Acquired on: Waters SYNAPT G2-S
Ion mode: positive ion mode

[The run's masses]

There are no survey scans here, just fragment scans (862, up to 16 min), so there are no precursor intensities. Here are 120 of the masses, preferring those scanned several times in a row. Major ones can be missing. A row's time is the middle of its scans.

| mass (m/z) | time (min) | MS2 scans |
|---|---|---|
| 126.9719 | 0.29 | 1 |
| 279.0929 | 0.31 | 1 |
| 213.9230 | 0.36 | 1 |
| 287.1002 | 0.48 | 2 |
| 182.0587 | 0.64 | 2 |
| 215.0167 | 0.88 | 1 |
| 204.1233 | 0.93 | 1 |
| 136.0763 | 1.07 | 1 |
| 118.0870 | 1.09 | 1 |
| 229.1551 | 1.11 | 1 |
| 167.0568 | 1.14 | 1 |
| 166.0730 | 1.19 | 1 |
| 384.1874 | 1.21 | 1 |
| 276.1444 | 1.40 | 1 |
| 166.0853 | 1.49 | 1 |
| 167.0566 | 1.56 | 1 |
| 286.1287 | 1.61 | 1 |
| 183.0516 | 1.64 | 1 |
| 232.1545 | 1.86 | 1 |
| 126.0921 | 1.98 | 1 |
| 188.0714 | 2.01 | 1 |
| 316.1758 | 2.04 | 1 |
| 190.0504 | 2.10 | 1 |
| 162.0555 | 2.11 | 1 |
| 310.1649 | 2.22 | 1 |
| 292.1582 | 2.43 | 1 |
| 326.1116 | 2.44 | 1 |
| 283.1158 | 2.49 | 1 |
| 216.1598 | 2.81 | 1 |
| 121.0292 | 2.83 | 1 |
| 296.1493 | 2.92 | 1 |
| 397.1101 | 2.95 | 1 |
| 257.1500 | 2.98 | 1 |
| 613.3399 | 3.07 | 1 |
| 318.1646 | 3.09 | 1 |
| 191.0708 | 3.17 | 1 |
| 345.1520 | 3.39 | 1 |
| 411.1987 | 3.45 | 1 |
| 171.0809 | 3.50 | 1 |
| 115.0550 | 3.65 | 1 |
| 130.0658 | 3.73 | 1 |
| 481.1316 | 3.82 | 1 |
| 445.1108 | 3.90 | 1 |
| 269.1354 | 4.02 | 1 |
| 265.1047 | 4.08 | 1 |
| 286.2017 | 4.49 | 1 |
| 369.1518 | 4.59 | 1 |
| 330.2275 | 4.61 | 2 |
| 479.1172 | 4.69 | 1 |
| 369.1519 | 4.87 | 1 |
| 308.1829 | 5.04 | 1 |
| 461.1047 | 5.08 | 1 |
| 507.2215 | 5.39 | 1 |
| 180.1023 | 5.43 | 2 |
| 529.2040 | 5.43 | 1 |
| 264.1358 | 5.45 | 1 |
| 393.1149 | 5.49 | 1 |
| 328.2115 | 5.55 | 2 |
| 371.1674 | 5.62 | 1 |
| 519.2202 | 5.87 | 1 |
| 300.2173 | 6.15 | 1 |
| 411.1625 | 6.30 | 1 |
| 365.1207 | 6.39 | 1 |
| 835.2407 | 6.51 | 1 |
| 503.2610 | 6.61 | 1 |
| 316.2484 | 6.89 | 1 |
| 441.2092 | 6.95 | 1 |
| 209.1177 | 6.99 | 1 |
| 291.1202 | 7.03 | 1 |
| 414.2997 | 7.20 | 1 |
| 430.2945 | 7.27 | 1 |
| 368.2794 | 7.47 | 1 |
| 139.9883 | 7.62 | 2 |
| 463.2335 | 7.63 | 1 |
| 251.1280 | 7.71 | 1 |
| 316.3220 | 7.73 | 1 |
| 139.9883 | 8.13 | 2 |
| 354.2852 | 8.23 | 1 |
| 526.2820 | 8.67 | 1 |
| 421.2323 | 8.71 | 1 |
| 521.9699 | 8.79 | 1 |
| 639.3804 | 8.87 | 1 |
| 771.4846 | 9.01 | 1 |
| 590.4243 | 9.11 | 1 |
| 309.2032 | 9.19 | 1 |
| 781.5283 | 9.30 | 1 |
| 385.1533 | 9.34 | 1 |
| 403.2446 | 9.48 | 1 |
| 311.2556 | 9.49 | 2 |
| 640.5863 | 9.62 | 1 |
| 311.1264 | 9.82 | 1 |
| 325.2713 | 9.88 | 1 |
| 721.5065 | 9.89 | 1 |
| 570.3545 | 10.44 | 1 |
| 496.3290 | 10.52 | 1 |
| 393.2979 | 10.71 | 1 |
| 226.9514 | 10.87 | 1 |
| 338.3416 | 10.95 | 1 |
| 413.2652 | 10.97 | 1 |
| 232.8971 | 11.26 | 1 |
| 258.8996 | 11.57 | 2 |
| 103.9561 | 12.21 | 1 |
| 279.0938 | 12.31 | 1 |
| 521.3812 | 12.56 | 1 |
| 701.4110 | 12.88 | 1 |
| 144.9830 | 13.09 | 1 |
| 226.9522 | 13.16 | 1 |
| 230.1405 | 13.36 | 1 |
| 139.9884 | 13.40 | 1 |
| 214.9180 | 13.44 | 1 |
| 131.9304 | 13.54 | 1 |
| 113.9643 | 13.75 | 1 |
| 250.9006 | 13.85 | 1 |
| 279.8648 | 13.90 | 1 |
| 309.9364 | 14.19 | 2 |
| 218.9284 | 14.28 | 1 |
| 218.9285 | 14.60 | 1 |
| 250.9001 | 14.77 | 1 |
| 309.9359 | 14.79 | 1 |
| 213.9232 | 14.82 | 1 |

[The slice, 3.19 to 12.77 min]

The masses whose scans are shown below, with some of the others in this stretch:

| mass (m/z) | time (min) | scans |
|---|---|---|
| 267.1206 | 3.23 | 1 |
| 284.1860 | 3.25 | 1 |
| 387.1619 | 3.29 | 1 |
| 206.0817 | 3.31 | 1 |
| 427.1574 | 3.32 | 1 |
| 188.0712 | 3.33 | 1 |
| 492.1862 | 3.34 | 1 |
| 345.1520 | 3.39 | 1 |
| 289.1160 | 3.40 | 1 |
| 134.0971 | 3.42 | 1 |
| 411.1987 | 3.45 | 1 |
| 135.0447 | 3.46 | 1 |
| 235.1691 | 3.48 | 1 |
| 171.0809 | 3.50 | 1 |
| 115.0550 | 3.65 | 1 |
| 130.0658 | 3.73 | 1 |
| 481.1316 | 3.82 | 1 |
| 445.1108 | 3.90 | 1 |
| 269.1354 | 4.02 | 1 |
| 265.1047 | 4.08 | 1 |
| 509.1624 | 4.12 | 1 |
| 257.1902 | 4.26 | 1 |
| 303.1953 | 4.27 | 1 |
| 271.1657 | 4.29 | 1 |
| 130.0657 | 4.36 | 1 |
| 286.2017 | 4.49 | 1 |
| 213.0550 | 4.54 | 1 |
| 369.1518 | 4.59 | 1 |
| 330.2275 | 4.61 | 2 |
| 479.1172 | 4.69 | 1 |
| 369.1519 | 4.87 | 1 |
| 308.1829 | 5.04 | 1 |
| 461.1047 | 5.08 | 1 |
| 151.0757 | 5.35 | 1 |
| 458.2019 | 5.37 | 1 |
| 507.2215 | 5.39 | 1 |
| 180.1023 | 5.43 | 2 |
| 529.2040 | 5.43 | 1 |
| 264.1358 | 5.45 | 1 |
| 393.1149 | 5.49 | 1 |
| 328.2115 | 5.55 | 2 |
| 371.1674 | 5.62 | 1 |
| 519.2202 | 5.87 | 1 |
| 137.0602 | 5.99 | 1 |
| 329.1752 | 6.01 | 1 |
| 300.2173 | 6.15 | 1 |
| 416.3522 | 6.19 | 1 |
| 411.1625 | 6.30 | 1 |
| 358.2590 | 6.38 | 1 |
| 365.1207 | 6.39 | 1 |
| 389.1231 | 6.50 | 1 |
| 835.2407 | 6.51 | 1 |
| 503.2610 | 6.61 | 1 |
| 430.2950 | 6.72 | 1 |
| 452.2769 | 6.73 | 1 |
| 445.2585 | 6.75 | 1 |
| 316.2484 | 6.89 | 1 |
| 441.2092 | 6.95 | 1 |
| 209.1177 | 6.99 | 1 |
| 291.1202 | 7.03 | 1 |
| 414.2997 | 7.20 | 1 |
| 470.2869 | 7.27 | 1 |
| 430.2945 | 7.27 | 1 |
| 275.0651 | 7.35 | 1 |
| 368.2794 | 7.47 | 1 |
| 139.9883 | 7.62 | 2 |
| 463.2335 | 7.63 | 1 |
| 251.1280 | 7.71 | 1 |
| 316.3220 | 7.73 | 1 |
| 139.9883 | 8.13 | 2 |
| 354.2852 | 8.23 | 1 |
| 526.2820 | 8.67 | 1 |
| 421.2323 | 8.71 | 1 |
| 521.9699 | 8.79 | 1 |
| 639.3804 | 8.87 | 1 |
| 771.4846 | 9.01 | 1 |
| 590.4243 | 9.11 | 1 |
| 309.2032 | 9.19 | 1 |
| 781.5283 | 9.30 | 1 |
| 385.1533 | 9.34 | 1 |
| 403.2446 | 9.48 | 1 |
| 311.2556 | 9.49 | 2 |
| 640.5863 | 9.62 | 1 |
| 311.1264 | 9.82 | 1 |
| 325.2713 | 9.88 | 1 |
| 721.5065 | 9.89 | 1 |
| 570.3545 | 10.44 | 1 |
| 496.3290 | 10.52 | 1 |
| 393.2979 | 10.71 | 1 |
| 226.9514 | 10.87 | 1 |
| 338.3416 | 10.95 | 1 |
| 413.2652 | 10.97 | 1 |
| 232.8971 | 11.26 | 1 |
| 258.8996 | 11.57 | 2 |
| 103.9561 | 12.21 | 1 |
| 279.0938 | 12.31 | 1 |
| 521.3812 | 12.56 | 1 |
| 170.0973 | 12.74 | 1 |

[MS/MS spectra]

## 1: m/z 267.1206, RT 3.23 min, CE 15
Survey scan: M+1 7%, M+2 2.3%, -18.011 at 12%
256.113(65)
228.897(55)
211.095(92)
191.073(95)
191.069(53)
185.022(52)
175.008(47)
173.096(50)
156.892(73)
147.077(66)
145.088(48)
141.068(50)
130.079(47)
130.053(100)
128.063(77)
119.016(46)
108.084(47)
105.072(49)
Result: Tentative composition C14H19O5+. A better scan would help confirm this. Some main peaks are unassigned, so the spectrum may be mixed.

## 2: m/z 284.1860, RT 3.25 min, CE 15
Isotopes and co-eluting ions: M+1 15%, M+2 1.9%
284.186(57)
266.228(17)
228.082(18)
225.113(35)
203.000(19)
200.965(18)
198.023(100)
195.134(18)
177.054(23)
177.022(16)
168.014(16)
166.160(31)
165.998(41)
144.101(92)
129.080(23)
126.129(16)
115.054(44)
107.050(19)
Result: Tentative composition C15H26NO4+. Some main peaks are unassigned, so the spectrum may be mixed.

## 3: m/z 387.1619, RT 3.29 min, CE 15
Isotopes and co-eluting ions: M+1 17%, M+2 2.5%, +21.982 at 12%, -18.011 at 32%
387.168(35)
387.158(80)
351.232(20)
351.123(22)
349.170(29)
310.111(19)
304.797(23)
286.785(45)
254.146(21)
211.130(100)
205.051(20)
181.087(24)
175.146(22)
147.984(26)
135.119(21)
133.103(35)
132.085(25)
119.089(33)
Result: Composition C16H28NaO9+; not identified further. A better scan would help confirm this. Some main peaks are unassigned, so the spectrum may be mixed.

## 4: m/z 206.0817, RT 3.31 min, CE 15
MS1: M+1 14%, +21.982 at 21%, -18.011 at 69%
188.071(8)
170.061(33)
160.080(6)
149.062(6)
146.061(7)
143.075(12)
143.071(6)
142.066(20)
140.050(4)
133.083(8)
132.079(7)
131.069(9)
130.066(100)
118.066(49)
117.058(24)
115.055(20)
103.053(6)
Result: Formula C11H11NO3, ion [M+H]+. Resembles Indolelactic acid (c1(CC(O)C(=O)O)c[nH]c2ccccc12) but not peak for peak; possibly an isomer. Belongs to Indoles and derivatives.
Peaks: 103.053 = C8H7+ | 115.055 = C9H7+ (C2H5NO3 lost) | 118.066 = C8H8N+ (C3H4O3 lost) | 130.066 = C9H8N+ (C2H4O3 lost) | 140.050 = C10H6N+ | 142.066 = C10H8N+ (CH2O2 + H2O lost) | 146.061 = C9H8NO+ (C2H4O2 lost) | 170.061 = C11H8NO+ (2 H2O lost) | 188.071 = C11H10NO2+ (H2O lost)

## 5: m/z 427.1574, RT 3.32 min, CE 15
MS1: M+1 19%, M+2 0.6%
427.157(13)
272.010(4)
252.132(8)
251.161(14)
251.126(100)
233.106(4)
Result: Tentative composition C18H28NaO10+.
Peaks: 251.126 = C12H20NaO4+ | 251.161 = C13H24NaO3+ | 427.157 = C18H28NaO10+ precursor

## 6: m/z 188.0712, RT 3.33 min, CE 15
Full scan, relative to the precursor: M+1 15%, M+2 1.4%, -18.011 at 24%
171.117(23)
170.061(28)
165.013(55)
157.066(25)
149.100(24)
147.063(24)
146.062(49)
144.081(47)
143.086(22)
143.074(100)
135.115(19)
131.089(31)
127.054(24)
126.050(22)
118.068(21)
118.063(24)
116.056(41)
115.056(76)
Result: Elutes with scan 4, and together they fit one molecule, C11H11NO3, as [M+H]+ there and [M+H-H2O]+ here. So this ion is probably C11H10NO2+.

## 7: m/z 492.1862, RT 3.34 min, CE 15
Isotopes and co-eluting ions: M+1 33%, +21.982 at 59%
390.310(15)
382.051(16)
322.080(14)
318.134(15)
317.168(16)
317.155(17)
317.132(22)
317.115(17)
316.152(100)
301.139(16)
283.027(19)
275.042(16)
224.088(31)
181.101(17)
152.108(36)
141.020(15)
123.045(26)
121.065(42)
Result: Mass differences fit C6H8O6 to 316.152. Low-mass fragments fit 152.108 C9H14NO+. Formula: undetermined. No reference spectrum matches.

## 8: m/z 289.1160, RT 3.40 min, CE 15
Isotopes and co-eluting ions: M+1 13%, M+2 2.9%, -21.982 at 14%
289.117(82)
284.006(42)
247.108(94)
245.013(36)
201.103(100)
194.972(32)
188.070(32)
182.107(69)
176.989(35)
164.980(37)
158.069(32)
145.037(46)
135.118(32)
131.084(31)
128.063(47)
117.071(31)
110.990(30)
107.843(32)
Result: Low-mass fragments fit 135.118 C10H15+, 117.071 C9H9+. Formula: undetermined. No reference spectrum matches.

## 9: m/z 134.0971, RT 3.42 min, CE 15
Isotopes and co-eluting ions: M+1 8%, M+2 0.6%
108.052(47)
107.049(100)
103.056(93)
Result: Composition C9H12N+; not identified further. A better scan would help confirm this. Some main peaks are unassigned, so the spectrum may be mixed.

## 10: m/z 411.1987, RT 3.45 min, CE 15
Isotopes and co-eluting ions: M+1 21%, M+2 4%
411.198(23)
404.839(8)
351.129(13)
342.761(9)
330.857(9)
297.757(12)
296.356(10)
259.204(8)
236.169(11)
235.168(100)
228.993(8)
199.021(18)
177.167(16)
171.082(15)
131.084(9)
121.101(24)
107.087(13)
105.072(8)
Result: Mass differences fit C6H8O6 to 235.168. Low-mass fragments fit 107.087 C8H11+. Formula: undetermined. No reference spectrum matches.

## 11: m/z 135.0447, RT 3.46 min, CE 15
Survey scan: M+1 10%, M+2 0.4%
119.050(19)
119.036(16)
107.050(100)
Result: Tentative composition C8H7O2+.
Peaks: 107.050 = C7H7O+ (CO lost)
Chance of each structure for C8H6O2 [M+H]+: Phthalaldehyde, O=Cc1ccccc1C=O: 0.14 | none of these: 0.86

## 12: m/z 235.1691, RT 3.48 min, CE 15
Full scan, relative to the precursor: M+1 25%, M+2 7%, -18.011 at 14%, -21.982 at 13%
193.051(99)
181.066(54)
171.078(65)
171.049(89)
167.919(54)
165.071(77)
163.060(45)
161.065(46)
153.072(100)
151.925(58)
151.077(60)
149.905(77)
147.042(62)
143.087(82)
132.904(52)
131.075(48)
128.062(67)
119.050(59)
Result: Tentative composition C15H23O2+. A better scan would help confirm this. Some main peaks are unassigned, so the spectrum may be mixed.

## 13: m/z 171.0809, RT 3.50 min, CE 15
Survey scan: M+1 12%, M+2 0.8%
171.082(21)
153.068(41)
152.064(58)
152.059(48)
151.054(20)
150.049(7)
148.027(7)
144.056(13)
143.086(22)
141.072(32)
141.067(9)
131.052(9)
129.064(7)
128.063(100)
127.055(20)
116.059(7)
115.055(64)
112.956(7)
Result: Ion C12H11O+, likely [M+H]+ of C12H10O; structure open. A better scan would help confirm this.
Peaks: 115.055 = C9H7+ (C3H4O lost) | 127.055 = C10H7+ (C2H4O lost) | 143.086 = C11H11+ (CO lost) | 171.082 = C12H11O+ precursor
Chance of each structure for C12H10O [M+H]+: 2-phenylphenate tetrahydrate, Oc1ccccc1-c1ccccc1: 0.08 | Diphenyl ether, c1ccc(Oc2ccccc2)cc1: 0.05 | none of these: 0.87

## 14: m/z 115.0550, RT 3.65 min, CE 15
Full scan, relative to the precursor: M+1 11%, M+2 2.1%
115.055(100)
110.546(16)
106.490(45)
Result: Tentative composition C9H7+. May be an in-source fragment.

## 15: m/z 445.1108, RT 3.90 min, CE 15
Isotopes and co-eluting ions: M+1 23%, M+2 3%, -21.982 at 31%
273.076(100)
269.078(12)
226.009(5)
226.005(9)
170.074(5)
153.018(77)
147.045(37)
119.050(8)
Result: Mass differences fit C6H8O6 to 269.078. Formula: undetermined. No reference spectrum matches.

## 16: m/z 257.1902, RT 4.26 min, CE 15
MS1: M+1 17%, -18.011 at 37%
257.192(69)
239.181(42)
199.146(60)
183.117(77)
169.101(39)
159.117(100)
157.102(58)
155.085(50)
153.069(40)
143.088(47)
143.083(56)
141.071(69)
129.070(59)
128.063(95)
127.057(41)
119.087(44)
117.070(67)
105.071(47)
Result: Composition C18H25O+; not identified further.
Peaks: 105.071 = C8H9+ | 117.070 = C9H9+ | 119.087 = C9H11+ | 129.070 = C10H9+ | 141.071 = C11H9+ | 155.085 = C12H11+ | 157.102 = C12H13+ | 159.117 = C12H15+ (C6H10O lost) | 169.101 = C13H13+ (C5H12O lost) | 183.117 = C14H15+ (C4H10O lost) | 239.181 = C18H23+ (H2O lost) | 257.192 = C18H25O+ precursor

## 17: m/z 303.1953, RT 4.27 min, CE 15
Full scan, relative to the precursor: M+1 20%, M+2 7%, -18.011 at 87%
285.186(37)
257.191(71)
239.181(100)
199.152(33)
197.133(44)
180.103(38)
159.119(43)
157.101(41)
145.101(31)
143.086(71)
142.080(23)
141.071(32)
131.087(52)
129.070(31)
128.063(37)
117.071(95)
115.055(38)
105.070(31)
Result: Composition C19H27O3+; not identified further.
Peaks: 105.070 = C8H9+ | 115.055 = C9H7+ | 117.071 = C9H9+ | 129.070 = C10H9+ | 131.087 = C10H11+ | 141.071 = C11H9+ | 143.086 = C11H11+ | 145.101 = C11H13+ | 157.101 = C12H13+ | 197.133 = C15H17+ | 239.181 = C18H23+ (CH2O2 + H2O lost) | 257.191 = C18H25O+ (CH2O2 lost) | 285.186 = C19H25O2+ (H2O lost)

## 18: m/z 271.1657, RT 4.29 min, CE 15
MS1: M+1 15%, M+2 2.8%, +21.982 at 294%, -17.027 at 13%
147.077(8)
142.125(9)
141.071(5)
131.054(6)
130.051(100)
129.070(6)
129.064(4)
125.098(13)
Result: Ion C13H23N2O4+, likely [M+H]+ of C13H22N2O4; structure open. Likely class: Carboxylic acids and derivatives.
Peaks: 129.070 = C10H9+ | 130.051 = C5H8NO3+ | 141.071 = C11H9+ | 147.077 = C5H11N2O3+

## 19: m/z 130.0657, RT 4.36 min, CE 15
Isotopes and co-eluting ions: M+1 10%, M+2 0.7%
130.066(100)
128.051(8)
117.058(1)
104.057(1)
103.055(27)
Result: Composition C9H8N+; not identified further.
Peaks: 103.055 = C8H7+ (HCN lost) | 130.066 = C9H8N+ precursor

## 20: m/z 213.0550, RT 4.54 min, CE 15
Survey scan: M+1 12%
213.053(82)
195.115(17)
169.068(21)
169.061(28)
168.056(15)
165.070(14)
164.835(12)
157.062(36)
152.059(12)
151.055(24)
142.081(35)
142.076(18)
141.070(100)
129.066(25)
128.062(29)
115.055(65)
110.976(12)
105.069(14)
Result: Composition C13H9O3+; not identified further.

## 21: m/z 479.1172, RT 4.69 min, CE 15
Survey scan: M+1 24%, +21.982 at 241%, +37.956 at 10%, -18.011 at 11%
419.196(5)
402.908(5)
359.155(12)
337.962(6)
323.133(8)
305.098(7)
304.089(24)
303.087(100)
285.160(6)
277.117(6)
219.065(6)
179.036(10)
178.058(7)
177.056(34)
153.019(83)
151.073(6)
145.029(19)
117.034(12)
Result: Composition C22H23O12+; not identified further. Likely class: Flavonoids.
Peaks: 117.034 = C8H5O+ | 145.029 = C9H5O2+ | 153.019 = C7H5O4+ | 179.036 = C9H7O4+ | 219.065 = C12H11O4+ | 303.087 = C16H15O6+

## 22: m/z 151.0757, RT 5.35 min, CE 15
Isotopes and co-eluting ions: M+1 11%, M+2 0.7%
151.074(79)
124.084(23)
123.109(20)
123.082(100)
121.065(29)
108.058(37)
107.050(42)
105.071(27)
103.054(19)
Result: Composition C9H11O2+; not identified further.
Peaks: 103.054 = C8H7+ (CH4O2 lost) | 105.071 = C8H9+ (CH2O2 lost) | 107.050 = C7H7O+ (C2H4O lost) | 121.065 = C8H9O+ (CH2O lost) | 123.082 = C8H11O+ (CO lost) | 151.074 = C9H11O2+ precursor

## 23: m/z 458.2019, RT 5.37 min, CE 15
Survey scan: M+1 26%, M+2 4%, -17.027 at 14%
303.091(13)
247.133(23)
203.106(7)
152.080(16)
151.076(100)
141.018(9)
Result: Ion C21H32NO10+, likely [M+NH4]+ of C21H28O10; structure open. Likely class: Organooxygen compounds.
Peaks: 141.018 = C6H5O4+ | 151.076 = C9H11O2+ | 203.106 = C13H15O2+ | 247.133 = C15H19O3+
Chance of each structure for C21H28O10 [M+NH4]+: gamma-CEHC glucuronide, Cc1c(OC2OC(C(=O)O)C(O)C(O)C2O)cc2c(c1C)OC(C)(CCC(=O)O)CC2: 0.45 | none of these: 0.55

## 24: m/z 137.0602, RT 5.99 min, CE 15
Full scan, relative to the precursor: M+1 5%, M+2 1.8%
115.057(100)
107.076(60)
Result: Tentative composition C8H9O2+. May be an in-source fragment. Some main peaks are unassigned, so the spectrum may be mixed.

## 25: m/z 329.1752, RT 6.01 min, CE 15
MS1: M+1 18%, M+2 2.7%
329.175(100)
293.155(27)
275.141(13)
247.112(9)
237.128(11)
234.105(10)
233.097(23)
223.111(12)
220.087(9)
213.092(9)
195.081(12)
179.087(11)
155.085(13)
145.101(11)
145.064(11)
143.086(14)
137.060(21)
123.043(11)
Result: Ion C20H25O4+, likely [M+H]+ of C20H24O4; structure open.
Peaks: 123.043 = C7H7O2+ | 137.060 = C8H9O2+ | 143.086 = C11H11+ | 145.064 = C10H9O+ | 145.101 = C11H13+ | 155.085 = C12H11+ | 179.087 = C14H11+ | 195.081 = C14H11O+ | 213.092 = C14H13O2+ | 223.111 = C16H15O+ | 233.097 = C17H13O+ | 237.128 = C17H17O+ (C3H8O3 lost) | 247.112 = C18H15O+ | 293.155 = C20H21O2+ (2 H2O lost) | 329.175 = C20H25O4+ precursor

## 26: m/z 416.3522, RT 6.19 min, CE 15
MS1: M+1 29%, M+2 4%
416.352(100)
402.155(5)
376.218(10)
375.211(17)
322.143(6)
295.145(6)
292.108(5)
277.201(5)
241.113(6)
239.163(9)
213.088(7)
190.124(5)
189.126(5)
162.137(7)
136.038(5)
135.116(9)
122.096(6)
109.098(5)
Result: Formula: undetermined. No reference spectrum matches.

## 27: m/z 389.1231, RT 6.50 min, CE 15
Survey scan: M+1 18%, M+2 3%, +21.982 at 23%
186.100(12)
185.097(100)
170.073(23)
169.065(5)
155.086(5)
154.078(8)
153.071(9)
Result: Tentative composition C20H21O8+.
Peaks: 153.071 = C12H9+ | 155.086 = C12H11+ | 169.065 = C12H9O+ | 185.097 = C13H13O+

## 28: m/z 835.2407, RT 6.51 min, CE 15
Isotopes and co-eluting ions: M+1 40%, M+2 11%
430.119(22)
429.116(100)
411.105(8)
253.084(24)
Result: Tentative composition C40H44NaO18+. Likely class: Organooxygen compounds.

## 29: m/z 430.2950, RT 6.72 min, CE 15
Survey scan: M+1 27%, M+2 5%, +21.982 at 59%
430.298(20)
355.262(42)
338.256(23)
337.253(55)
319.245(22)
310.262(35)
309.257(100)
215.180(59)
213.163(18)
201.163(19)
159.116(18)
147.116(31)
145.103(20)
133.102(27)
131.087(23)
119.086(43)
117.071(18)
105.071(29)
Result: Composition C26H40NO4+; not identified further. Likely class: Steroids and steroid derivatives.
Peaks: 105.071 = C8H9+ | 117.071 = C9H9+ | 119.086 = C9H11+ | 133.102 = C10H13+ | 147.116 = C11H15+ | 159.116 = C12H15+ | 201.163 = C15H21+ | 213.163 = C16H21+ | 215.180 = C16H23+ | 309.257 = C23H33+ | 319.245 = C24H31+ | 337.253 = C24H33O+ (C2H7NO3 lost) | 355.262 = C24H35O2+ (C2H5NO2 lost) | 430.298 = C26H40NO4+ precursor

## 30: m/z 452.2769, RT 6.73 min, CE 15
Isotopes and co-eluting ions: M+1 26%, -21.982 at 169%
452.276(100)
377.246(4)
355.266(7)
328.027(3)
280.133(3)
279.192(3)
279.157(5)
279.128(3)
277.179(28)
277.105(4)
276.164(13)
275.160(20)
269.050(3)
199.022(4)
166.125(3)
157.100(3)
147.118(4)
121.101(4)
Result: Composition C26H39NNaO4+; not identified further. Another ion of the same compound would help confirm this.
Peaks: 121.101 = C9H13+ | 147.118 = C11H15+ | 157.100 = C12H13+ | 275.160 = C15H24NaO3+ | 279.192 = C15H28NaO3+ | 280.133 = C16H19NNaO2+ | 355.266 = C24H35O2+ (C2H4NNaO2 lost) | 377.246 = C24H34NaO2+ (C2H5NO2 lost) | 452.276 = C26H39NNaO4+ precursor

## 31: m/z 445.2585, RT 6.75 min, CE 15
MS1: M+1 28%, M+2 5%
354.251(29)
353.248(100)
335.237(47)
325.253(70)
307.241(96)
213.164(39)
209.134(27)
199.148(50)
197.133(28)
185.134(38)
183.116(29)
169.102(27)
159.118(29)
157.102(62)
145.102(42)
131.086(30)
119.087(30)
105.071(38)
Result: Ranked ion formulas (unconfirmed): C26H37O6+, score 0.57; C19H42O9P+, score 0.23. Assuming C26H37O6+: fragments: 353.248 C24H33O2+, 335.237 C24H31O+, 325.253 C23H33O+, 307.241 C23H31+, 213.164 C16H21+, 209.134 C16H17+, 199.148 C15H19+, 197.133 C15H17+, 185.134 C14H17+, 183.116 C14H15+, 169.102 C13H13+, 159.118 C12H15+, 157.102 C12H13+, 145.102 C11H13+, 131.086 C10H11+, 119.087 C9H11+, 105.071 C8H9+. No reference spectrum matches. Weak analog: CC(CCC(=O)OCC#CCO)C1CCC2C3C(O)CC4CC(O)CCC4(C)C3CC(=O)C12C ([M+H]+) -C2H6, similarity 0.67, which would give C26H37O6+.

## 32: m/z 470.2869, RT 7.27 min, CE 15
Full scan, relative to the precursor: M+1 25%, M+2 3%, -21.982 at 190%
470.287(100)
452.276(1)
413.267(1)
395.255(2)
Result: Ion C26H41NNaO5+, likely [M+Na]+ of C26H41NO5; structure open. Likely class: Steroids and steroid derivatives.
Peaks: 395.255 = C24H36NaO3+ (C2H5NO2 lost) | 452.276 = C26H39NNaO4+ (H2O lost) | 470.287 = C26H41NNaO5+ precursor
Chance of each structure for C26H41NO5 [M+Na]+: CC(CCC(=O)NCC(=O)O)C1CCC2C3CCC4CC(=O)CCC4(C)C3CC(O)C12C (in silico): 0.14 | none of these: 0.86

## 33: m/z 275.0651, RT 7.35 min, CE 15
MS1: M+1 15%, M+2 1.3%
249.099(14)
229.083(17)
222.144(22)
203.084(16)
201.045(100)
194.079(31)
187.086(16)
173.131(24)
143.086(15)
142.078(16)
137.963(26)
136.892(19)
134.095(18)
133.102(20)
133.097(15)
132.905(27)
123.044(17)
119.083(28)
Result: Formula: undetermined. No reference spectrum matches.

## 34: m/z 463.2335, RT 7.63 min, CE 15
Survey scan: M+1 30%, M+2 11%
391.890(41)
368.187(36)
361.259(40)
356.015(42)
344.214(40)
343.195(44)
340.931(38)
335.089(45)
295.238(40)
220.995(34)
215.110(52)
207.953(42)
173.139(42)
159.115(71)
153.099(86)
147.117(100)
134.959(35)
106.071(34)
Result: Tentative composition C25H35O8+. A better scan would help confirm this. Some main peaks are unassigned, so the spectrum may be mixed.

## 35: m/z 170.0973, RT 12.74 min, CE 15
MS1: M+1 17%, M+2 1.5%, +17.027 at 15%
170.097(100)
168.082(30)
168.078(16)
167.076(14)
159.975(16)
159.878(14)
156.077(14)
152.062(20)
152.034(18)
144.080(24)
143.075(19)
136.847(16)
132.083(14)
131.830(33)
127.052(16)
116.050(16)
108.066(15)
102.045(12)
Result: Tentative composition C12H12N+. Some main peaks are unassigned, so the spectrum may be mixed.

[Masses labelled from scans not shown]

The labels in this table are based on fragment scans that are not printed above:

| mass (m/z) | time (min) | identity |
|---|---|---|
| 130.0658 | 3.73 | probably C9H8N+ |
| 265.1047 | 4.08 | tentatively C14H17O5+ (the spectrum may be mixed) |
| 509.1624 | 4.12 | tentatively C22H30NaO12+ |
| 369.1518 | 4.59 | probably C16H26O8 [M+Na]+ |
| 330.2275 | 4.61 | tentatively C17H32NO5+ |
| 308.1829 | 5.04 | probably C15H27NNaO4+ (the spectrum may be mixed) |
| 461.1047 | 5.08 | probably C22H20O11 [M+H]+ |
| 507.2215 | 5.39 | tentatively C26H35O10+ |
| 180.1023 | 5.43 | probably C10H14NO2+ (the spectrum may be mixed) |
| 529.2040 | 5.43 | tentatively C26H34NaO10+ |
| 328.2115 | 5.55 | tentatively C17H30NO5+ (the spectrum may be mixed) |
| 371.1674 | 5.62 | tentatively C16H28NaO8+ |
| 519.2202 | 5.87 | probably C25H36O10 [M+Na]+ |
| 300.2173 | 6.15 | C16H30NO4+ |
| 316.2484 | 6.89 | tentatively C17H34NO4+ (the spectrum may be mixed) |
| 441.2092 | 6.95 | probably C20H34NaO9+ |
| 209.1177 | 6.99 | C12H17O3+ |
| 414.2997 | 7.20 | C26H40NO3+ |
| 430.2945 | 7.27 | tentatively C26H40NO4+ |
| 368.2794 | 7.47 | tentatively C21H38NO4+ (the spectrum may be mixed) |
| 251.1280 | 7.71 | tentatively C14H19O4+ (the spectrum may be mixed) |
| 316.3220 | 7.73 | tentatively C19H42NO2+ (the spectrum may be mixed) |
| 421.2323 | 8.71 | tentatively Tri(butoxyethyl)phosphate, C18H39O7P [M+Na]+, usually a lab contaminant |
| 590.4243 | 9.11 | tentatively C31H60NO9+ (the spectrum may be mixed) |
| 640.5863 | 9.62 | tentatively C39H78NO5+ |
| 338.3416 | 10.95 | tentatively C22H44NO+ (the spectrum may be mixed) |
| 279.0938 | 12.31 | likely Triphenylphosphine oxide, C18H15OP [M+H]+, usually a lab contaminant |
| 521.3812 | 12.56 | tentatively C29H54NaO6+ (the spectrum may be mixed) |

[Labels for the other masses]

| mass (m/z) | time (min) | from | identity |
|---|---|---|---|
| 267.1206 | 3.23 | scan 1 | tentatively C14H19O5+ (the spectrum may be mixed) |
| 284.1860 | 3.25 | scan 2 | tentatively C15H26NO4+ (the spectrum may be mixed) |
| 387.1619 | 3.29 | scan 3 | probably C16H28NaO9+ (the spectrum may be mixed) |
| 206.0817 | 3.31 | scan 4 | tentatively Indolelactic acid or an isomer, C11H11NO3 [M+H]+ |
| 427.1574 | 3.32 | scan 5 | tentatively C18H28NaO10+ |
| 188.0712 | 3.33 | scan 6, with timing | probably [M+H-H2O]+ of the molecule that gives 206.0817 (tentatively Indolelactic acid or an isomer) |
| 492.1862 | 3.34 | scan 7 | unlabelled |
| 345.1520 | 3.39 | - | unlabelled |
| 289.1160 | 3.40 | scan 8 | unlabelled |
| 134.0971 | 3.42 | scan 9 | probably C9H12N+ (the spectrum may be mixed) |
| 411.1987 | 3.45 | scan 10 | unlabelled |
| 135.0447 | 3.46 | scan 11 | tentatively C8H7O2+ |
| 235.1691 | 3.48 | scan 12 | tentatively C15H23O2+ (the spectrum may be mixed) |
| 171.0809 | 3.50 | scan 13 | probably C12H10O [M+H]+ |
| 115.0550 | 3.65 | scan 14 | tentatively C9H7+ |
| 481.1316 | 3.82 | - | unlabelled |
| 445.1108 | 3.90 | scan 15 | unlabelled |
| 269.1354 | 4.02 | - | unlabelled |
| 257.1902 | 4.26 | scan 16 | C18H25O+ |
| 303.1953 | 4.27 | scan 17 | C19H27O3+ |
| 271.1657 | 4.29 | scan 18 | probably C13H22N2O4 [M+H]+ |
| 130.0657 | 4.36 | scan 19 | C9H8N+ |
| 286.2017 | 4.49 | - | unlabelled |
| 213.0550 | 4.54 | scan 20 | probably C13H9O3+ |
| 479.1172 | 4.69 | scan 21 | C22H23O12+ |
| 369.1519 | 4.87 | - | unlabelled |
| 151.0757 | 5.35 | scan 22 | C9H11O2+ |
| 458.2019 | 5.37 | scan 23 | probably C21H28O10 [M+NH4]+ |
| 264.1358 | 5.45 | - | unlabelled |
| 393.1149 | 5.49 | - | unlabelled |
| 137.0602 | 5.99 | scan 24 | tentatively C8H9O2+ (the spectrum may be mixed) |
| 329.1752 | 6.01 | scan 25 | probably C20H24O4 [M+H]+ |
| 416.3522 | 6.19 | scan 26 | unlabelled |
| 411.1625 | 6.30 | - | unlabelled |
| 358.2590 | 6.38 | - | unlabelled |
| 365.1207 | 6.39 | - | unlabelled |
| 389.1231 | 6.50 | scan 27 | tentatively C20H21O8+ |
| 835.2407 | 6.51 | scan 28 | tentatively C40H44NaO18+ |
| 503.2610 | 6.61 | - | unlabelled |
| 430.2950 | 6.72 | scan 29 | C26H40NO4+ |
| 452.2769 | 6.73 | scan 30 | probably C26H39NNaO4+ |
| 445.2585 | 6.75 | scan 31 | unlabelled |
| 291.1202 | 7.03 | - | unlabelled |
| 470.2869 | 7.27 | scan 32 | probably C26H41NO5 [M+Na]+ |
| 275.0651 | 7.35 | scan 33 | unlabelled |
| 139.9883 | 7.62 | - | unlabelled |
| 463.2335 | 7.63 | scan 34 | tentatively C25H35O8+ (the spectrum may be mixed) |
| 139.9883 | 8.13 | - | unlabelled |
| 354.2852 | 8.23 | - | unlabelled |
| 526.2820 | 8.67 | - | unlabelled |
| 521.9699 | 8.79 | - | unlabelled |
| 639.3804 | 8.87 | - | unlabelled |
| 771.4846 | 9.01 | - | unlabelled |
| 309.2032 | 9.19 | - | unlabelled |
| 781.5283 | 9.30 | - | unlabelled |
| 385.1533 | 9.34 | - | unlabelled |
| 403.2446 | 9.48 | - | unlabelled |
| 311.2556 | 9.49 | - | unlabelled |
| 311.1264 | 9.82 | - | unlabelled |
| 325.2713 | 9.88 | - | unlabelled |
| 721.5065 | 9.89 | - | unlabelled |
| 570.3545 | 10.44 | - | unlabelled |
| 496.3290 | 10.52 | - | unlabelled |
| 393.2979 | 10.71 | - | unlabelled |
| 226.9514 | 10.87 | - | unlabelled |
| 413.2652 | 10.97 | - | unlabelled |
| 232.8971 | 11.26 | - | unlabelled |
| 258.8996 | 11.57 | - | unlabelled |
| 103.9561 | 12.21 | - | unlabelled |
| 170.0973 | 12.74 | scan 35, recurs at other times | tentatively C12H12N+ (the spectrum may be mixed) (perhaps background, or a peak's tail) |

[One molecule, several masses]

- At 3.31 min, 2 masses probably come from one molecule, tentatively Indolelactic acid or an isomer (C11H11NO3): 206.0817 [M+H]+ and 188.0712 [M+H-H2O]+.